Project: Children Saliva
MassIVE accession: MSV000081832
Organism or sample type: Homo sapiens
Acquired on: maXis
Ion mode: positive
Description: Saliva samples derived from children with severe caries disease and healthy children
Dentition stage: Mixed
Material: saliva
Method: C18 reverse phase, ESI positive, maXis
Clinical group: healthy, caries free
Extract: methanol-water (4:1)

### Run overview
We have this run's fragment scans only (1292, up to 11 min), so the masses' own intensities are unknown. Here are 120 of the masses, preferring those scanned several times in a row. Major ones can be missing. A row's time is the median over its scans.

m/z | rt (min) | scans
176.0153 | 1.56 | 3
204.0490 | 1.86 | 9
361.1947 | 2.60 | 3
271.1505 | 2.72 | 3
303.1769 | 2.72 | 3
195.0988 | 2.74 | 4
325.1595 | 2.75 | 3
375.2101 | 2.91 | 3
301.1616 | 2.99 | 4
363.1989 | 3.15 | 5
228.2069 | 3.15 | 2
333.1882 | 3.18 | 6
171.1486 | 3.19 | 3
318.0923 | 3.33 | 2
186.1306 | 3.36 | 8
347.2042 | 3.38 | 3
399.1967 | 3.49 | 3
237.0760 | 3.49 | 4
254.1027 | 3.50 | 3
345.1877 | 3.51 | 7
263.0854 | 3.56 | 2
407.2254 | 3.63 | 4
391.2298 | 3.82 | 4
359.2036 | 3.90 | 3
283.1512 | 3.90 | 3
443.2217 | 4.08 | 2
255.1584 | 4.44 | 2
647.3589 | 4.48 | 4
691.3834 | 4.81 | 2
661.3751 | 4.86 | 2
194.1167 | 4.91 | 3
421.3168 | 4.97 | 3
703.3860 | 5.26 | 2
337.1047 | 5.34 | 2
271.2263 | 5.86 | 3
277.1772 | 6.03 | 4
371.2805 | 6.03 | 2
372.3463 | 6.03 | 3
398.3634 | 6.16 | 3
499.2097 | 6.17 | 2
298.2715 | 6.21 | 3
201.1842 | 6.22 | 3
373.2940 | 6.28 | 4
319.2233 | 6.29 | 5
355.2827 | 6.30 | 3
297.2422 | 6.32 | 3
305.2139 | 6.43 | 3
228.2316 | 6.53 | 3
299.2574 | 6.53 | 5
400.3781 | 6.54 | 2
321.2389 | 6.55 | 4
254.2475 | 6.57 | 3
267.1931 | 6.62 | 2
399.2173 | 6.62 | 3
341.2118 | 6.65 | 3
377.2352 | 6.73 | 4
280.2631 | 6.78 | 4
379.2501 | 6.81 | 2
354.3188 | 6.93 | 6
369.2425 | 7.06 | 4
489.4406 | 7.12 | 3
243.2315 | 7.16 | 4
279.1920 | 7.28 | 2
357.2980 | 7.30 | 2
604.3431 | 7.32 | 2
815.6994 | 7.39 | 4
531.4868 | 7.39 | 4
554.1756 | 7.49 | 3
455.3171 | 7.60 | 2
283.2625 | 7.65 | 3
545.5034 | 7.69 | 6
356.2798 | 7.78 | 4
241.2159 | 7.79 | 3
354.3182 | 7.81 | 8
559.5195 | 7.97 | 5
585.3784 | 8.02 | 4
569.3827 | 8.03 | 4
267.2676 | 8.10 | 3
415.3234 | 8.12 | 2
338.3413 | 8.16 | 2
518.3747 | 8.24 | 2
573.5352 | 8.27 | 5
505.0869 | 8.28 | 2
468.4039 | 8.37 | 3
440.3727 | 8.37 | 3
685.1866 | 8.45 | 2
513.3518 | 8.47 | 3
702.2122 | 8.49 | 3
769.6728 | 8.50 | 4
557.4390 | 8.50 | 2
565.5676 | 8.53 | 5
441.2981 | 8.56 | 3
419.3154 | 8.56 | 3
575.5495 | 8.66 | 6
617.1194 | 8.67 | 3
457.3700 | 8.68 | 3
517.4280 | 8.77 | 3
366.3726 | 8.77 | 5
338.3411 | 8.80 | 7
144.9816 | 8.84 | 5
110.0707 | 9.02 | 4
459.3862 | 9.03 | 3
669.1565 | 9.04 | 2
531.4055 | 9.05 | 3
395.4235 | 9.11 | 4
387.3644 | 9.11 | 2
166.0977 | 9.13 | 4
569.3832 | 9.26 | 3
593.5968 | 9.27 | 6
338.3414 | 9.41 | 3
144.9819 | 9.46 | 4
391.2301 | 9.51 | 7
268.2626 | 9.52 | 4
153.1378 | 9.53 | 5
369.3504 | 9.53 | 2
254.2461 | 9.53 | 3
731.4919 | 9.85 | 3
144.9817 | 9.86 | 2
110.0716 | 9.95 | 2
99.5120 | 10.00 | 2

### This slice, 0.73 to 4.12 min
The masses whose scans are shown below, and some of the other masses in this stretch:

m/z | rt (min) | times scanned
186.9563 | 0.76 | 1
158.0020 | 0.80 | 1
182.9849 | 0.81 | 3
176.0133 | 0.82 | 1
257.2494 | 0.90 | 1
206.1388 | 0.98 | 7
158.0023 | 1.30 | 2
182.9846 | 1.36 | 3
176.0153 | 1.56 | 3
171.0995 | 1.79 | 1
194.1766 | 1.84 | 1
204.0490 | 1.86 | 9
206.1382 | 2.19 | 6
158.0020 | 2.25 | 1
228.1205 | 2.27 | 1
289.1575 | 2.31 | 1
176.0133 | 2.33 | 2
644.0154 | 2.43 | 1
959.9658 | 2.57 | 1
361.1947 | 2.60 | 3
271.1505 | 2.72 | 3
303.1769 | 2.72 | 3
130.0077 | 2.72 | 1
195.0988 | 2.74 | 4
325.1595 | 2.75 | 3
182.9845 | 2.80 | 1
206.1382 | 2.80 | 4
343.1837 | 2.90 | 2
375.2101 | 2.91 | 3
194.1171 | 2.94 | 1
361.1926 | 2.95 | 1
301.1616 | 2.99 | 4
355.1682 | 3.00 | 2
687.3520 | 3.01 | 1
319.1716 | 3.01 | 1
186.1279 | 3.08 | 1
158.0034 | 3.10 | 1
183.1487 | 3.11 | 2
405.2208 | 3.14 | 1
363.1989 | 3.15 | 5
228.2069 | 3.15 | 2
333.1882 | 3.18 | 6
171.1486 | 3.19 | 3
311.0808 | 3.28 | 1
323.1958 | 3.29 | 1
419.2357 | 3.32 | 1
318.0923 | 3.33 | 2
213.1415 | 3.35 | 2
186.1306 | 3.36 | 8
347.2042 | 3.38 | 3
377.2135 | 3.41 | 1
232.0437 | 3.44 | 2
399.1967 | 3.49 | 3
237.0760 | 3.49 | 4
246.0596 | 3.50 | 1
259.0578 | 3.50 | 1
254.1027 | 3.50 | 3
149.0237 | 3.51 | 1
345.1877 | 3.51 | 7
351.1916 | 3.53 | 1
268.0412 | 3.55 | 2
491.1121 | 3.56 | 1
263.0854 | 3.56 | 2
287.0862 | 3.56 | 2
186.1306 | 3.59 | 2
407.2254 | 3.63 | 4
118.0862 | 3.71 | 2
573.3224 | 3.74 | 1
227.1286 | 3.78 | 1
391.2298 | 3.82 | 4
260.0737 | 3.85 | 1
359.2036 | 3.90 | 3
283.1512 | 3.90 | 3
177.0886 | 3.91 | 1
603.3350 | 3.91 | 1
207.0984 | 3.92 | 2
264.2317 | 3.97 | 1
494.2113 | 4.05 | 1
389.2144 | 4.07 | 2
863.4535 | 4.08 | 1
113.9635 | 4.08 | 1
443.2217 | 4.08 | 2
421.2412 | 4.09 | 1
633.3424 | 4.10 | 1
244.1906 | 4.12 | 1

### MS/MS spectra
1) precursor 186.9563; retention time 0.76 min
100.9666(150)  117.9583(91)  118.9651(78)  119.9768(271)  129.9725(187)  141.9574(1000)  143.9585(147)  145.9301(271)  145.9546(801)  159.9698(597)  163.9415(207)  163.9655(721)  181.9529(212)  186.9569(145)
Likely inorganic or metal-containing ion.

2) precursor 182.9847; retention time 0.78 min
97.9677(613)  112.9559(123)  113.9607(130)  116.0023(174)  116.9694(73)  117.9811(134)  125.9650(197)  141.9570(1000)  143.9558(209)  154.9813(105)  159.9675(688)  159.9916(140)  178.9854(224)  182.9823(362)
Probably not a sample metabolite as such: iron adduct ion, FeC5H7N2O2+.

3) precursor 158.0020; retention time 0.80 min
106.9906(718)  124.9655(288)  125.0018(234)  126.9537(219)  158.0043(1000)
Likely inorganic or metal-containing ion. A better scan would help confirm this.

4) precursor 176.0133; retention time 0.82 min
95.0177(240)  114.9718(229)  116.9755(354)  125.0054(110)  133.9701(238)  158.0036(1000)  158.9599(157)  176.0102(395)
Probably not a sample metabolite as such: iron adduct ion, FeC5H12O3+. A better scan would help confirm this.

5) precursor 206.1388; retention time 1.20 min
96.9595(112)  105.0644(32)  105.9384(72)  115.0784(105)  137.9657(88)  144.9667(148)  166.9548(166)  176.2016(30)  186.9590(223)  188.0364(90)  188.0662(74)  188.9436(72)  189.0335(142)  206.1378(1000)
The ion is C9H20NO4+. A better scan would help confirm this.

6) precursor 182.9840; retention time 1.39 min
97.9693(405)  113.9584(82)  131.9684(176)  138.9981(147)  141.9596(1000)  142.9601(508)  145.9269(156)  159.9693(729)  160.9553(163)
Likely inorganic or metal-containing ion.

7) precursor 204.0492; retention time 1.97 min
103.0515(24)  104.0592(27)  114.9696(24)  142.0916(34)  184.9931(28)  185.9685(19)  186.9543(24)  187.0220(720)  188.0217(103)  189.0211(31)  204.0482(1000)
The ion is C8H11FNO2S+. Likely class: Benzene and substituted derivatives. A better scan would help confirm this.
Assigned peaks:
- 204.0482 = C8H11FNO2S+ precursor
- 187.0220 = C8H8FO2S+

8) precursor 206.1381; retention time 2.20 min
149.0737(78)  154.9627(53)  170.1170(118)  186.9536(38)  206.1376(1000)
The ion is C9H20NO4+. A better scan would help confirm this.

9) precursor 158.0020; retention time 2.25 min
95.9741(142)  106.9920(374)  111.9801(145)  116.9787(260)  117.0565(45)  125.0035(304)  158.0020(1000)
Likely inorganic or metal-containing ion. A better scan would help confirm this.

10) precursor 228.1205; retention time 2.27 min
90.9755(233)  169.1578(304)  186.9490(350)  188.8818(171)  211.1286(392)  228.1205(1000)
The ion is C9H19NNaO4+. Another ion of the same compound would help confirm this.

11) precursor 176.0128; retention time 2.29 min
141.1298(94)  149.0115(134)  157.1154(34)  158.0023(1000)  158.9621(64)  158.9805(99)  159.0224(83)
Probably not a sample metabolite as such: iron adduct ion, FeC5H12O3+. A better scan would help confirm this.

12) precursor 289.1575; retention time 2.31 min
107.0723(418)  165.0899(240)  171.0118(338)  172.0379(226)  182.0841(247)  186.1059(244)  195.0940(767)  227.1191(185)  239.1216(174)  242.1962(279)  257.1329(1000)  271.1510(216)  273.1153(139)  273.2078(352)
Candidate ion formulas, none certain: C13H25N2O3S+ 0.21.

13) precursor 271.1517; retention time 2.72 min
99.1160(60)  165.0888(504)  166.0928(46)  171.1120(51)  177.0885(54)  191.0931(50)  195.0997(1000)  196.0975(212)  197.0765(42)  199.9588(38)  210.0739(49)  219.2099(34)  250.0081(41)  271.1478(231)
Best ion formula, uncertain: C10H19N6O3+. Another ion of the same compound would help confirm this.
Assigned peaks:
- 195.0997 = C7H11N6O+
- 191.0931 = C9H11N4O+
- 177.0885 = C7H9N6+
- 171.1120 = C8H15N2O2+
- 165.0888 = C6H9N6+

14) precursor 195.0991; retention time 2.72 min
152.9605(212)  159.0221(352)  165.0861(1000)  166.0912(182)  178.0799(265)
Best ion formula, uncertain: C9H16NaO3+. A better scan would help confirm this.

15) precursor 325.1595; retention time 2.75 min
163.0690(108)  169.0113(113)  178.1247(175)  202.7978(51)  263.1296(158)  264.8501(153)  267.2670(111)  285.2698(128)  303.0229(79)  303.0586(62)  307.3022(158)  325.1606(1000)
Best ion formula, uncertain: C11H22N6NaO4+. Another ion of the same compound would help confirm this.

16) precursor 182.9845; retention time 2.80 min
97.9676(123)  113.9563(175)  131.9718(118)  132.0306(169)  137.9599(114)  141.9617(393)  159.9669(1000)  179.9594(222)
Likely inorganic or metal-containing ion. A better scan would help confirm this.

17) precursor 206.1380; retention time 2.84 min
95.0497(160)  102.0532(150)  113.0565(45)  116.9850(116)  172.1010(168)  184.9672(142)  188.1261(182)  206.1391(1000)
The ion is C9H20NO4+. A better scan would help confirm this.

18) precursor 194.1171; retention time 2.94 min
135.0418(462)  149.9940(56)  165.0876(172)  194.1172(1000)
Best ion formula, uncertain: C11H16NO2+.

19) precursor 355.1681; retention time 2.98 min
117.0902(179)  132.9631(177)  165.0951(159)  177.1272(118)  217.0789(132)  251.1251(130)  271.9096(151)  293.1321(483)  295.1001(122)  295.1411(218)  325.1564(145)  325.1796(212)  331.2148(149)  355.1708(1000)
Best ion formula, uncertain: C12H24N6NaO5+. Another ion of the same compound would help confirm this.

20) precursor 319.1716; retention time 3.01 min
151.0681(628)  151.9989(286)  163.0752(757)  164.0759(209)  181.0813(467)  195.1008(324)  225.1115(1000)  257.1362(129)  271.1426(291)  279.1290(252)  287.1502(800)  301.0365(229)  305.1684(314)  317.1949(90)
Best ion formula, uncertain: C11H23N6O5+. Another ion of the same compound would help confirm this.

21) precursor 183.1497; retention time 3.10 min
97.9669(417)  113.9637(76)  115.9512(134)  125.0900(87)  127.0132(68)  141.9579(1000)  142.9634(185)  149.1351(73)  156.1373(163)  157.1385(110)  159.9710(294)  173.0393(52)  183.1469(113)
The ion is C10H19N2O+. A better scan would help confirm this. Much of the strong signal is not assigned to this ion.

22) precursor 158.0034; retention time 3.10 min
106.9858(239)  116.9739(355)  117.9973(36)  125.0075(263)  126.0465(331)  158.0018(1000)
Likely inorganic or metal-containing ion. A better scan would help confirm this.

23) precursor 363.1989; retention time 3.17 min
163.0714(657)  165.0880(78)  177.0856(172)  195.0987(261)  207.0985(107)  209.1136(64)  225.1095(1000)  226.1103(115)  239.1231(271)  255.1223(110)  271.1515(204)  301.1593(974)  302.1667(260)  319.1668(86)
[M+H]+ of C13H26N6O6; best candidate, uncertain: COCN(CO)c1nc(N(CO)COC)nc(N(COC)COC)n1.
Assigned peaks:
- 271.1515 = C10H19N6O3+
- 255.1223 = C11H17N3O4+•
- 239.1231 = C8H19N2O6+
- 225.1095 = C7H17N2O6+
- 209.1136 = C7H17N2O5+
- 207.0985 = C7H15N2O5+
- 165.0880 = C6H9N6+
Ranked candidates for C13H26N6O6 [M+H]+:
- COCN(CO)c1nc(N(CO)COC)nc(N(COC)COC)n1, p=50%
- COCN(COC)c1nc(N(CO)CO)nc(N(COC)COC)n1, p=8%
- something else, p=42%

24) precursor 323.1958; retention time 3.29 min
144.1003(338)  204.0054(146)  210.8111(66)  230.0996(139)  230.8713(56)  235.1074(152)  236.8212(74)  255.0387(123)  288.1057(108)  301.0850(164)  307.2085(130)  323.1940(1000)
Best ion formula, uncertain: C17H27N2O4+. A better scan would help confirm this.

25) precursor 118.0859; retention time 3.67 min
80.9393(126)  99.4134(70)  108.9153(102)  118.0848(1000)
Best ion formula, uncertain: C5H12NO2+. A better scan would help confirm this.

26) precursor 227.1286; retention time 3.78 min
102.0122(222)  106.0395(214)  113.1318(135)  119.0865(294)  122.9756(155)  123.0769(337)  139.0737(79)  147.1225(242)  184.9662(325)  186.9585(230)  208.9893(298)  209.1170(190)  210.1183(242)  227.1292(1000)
Best ion formula, uncertain: C12H19O4+. A better scan would help confirm this.

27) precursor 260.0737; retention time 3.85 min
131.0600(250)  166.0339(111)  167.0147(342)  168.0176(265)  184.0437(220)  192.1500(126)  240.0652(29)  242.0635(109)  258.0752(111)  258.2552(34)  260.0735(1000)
Neutral losses: H2O to 242.0635.

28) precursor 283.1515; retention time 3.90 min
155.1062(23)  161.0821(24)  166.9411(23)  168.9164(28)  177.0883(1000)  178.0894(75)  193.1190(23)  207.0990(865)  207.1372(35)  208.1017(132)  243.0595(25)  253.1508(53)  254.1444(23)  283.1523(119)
Best ion formula, uncertain: C11H19N6O3+. May be an in-source fragment.
Assigned peaks:
- 283.1523 = C11H19N6O3+ precursor
- 207.0990 = C8H11N6O+
- 177.0883 = C7H9N6+

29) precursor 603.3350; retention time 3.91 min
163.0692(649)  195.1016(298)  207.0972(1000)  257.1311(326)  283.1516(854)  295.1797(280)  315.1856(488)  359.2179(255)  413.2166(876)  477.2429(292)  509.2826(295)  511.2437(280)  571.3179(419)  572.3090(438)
Unassigned.

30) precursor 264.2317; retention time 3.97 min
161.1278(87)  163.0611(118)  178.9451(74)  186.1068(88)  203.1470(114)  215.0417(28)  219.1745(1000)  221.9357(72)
The ion is C17H30NO+. Likely class: Benzene and substituted derivatives.
Assigned peaks:
- 219.1745 = C15H23O+

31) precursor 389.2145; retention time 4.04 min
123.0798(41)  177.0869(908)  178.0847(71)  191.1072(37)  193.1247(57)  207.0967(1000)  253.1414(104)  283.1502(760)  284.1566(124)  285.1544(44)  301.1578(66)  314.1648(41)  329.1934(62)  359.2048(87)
C15H29N6O6+; most likely C15H28N6O6 as [M+H]+. No structure assigned.
Assigned peaks:
- 359.2048 = C14H27N6O5+
- 329.1934 = C13H25N6O4+
- 283.1502 = C11H19N6O3+
- 253.1414 = C10H17N6O2+
- 207.0967 = C7H15N2O5+
- 177.0869 = C6H13N2O4+
- 123.0798 = C8H11O+
Ranked candidates for C15H28N6O6 [M+H]+:
- COCN(COC)c1nc(N(COC)COC)nc(N2COC(C)OC2)n1, p=9%
- COCN(CC=O)c1nc(N(COC)COC)nc(N(COC)COC)n1, p=6%
- something else, p=85%

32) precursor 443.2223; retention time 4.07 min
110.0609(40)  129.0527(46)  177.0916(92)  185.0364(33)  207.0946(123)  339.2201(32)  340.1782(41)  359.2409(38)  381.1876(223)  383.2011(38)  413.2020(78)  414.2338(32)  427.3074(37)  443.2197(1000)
The ion is C16H32N6NaO7+. A better scan would help confirm this.

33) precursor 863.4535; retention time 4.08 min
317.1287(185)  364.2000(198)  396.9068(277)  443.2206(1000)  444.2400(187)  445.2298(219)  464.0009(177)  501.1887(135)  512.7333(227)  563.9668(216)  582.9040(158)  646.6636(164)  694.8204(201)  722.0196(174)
[2M+Na]+ of C16H32N6O7; best candidate, uncertain: COCOCN(COC)c1nc(N(COC)COC)nc(N(COC)COC)n1. Likely class: Organonitrogen compounds. Another ion of the same compound would help confirm this.

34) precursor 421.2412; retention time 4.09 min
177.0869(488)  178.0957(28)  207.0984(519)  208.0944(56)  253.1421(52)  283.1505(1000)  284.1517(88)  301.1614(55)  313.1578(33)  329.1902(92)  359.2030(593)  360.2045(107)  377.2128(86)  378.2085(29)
Comes out with scan 33, and together they fit one molecule, C16H32N6O7, as [2M+Na]+ there and [M+H]+ here. [M+H]+ of C16H32N6O7, probably COCOCN(COC)c1nc(N(COC)COC)nc(N(COC)COC)n1. Likely class: Organonitrogen compounds.
Assigned peaks:
- 377.2128 = C14H29N6O6+
- 359.2030 = C14H27N6O5+ (piece *CN(COC)c1nc(N(COC)COC)nc(N(COC)COC)n1)
- 301.1614 = C11H21N6O4+
- 283.1505 = C10H23N2O7+
- 177.0869 = C6H13N2O4+
Ranked candidates for C16H32N6O7 [M+H]+:
- COCOCN(COC)c1nc(N(COC)COC)nc(N(COC)COC)n1, p=73%
- something else, p=27%

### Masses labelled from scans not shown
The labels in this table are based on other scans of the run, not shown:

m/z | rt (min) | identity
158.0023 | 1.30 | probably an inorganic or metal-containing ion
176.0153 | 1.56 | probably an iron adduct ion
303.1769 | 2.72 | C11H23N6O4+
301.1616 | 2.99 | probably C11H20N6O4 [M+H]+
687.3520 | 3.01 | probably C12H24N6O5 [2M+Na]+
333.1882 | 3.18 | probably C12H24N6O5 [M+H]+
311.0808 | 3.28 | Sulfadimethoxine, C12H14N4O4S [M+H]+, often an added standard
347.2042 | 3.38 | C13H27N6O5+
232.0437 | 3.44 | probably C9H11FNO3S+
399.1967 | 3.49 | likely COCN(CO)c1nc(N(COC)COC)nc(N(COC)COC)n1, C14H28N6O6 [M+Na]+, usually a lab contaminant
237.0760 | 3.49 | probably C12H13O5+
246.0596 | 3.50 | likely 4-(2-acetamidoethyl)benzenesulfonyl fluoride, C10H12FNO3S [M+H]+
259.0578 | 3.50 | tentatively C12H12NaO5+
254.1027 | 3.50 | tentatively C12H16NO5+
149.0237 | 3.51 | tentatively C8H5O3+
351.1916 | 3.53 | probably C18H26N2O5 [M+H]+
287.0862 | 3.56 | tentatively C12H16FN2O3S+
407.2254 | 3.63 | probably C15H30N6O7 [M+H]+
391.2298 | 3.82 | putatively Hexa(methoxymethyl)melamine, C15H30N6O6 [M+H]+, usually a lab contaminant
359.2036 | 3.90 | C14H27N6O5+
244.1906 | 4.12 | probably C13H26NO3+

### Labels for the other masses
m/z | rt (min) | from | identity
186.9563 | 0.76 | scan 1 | probably an inorganic or metal-containing ion
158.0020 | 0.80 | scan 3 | probably an inorganic or metal-containing ion
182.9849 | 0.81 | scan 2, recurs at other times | probably an iron adduct ion (perhaps background, or a peak's tail)
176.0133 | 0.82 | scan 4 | probably an iron adduct ion
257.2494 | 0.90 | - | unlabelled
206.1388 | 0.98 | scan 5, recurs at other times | probably C9H20NO4+ (perhaps background, or a peak's tail)
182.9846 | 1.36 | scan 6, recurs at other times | probably an inorganic or metal-containing ion (perhaps background, or a peak's tail)
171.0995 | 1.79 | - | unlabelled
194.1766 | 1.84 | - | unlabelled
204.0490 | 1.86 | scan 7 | probably C8H11FNO2S+
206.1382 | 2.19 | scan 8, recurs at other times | probably C9H20NO4+ (perhaps background, or a peak's tail)
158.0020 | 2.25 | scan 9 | probably an inorganic or metal-containing ion
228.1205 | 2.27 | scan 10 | probably C9H19NNaO4+
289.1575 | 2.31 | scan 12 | unlabelled
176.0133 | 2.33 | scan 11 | probably an iron adduct ion
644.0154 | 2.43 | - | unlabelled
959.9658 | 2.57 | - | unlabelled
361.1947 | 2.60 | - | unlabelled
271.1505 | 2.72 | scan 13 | tentatively C10H19N6O3+
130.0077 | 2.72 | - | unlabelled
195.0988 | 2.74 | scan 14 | tentatively C9H16NaO3+
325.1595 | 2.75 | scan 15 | tentatively C11H22N6NaO4+
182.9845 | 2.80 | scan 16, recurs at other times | probably an inorganic or metal-containing ion (perhaps background, or a peak's tail)
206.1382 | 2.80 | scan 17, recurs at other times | probably C9H20NO4+ (perhaps background, or a peak's tail)
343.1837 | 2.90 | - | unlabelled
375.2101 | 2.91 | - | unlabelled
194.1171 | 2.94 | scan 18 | tentatively C11H16NO2+
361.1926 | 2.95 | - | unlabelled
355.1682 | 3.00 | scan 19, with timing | probably [M+Na]+ of the molecule that gives 687.3520 (C12H24N6O5)
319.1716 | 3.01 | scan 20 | tentatively C11H23N6O5+
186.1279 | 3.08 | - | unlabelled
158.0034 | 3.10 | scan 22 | probably an inorganic or metal-containing ion
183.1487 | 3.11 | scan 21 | probably C10H19N2O+ (the spectrum may be mixed)
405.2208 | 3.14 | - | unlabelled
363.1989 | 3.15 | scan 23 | tentatively COCN(CO)c1nc(N(CO)COC)nc(N(COC)COC)n1, C13H26N6O6 [M+H]+, usually a lab contaminant
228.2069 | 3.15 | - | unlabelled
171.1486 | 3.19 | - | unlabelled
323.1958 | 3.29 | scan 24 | tentatively C17H27N2O4+
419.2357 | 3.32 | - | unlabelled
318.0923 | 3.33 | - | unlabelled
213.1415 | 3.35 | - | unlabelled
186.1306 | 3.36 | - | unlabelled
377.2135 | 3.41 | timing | probably [M+H]+ of the molecule that gives 399.1967 (likely COCN(CO)c1nc(N(COC)COC)nc(N(COC)COC)n1), usually a lab contaminant
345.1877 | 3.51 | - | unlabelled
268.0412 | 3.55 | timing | probably [M+Na]+ of the molecule that gives 246.0596 (likely 4-(2-acetamidoethyl)benzenesulfonyl fluoride)
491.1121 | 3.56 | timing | probably [2M+H]+ of the molecule that gives 246.0596 (likely 4-(2-acetamidoethyl)benzenesulfonyl fluoride)
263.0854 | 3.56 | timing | probably [M+NH4]+ of the molecule that gives 246.0596 (likely 4-(2-acetamidoethyl)benzenesulfonyl fluoride)
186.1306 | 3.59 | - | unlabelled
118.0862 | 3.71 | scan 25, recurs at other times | tentatively C5H12NO2+ (perhaps background, or a peak's tail)
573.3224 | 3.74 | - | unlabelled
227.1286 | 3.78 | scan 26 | tentatively C12H19O4+
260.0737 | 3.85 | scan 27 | unlabelled
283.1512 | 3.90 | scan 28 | tentatively C11H19N6O3+
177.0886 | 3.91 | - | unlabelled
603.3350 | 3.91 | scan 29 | unlabelled
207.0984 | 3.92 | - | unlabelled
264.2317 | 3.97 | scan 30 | C17H30NO+
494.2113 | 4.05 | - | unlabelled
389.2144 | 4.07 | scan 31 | probably C15H28N6O6 [M+H]+
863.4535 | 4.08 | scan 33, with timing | probably [2M+Na]+ of the molecule that gives 421.2412 (likely COCOCN(COC)c1nc(N(COC)COC)nc(N(COC)COC)n1), usually a lab contaminant
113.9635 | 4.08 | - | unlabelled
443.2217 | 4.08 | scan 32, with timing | probably [M+Na]+ of the molecule that gives 421.2412 (likely COCOCN(COC)c1nc(N(COC)COC)nc(N(COC)COC)n1), usually a lab contaminant
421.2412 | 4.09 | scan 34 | likely COCOCN(COC)c1nc(N(COC)COC)nc(N(COC)COC)n1, C16H32N6O7 [M+H]+, usually a lab contaminant
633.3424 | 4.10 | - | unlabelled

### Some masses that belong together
- At 3.01 min, 2 masses probably come from one molecule, C12H24N6O5: 687.3520 [2M+Na]+ and 355.1682 [M+Na]+.
- At 3.49 min, 2 masses probably come from one molecule, likely COCN(CO)c1nc(N(COC)COC)nc(N(COC)COC)n1 (C14H28N6O6), usually a lab contaminant: 399.1967 [M+Na]+ and 377.2135 [M+H]+.
- At 3.50 min, 4 masses probably come from one molecule, likely 4-(2-acetamidoethyl)benzenesulfonyl fluoride (C10H12FNO3S): 246.0596 [M+H]+, 268.0412 [M+Na]+, 263.0854 [M+NH4]+ and 491.1121 [2M+H]+.
- At 4.09 min, 3 masses probably come from one molecule, likely COCOCN(COC)c1nc(N(COC)COC)nc(N(COC)COC)n1 (C16H32N6O7), usually a lab contaminant: 421.2412 [M+H]+, 443.2217 [M+Na]+ and 863.4535 [2M+Na]+.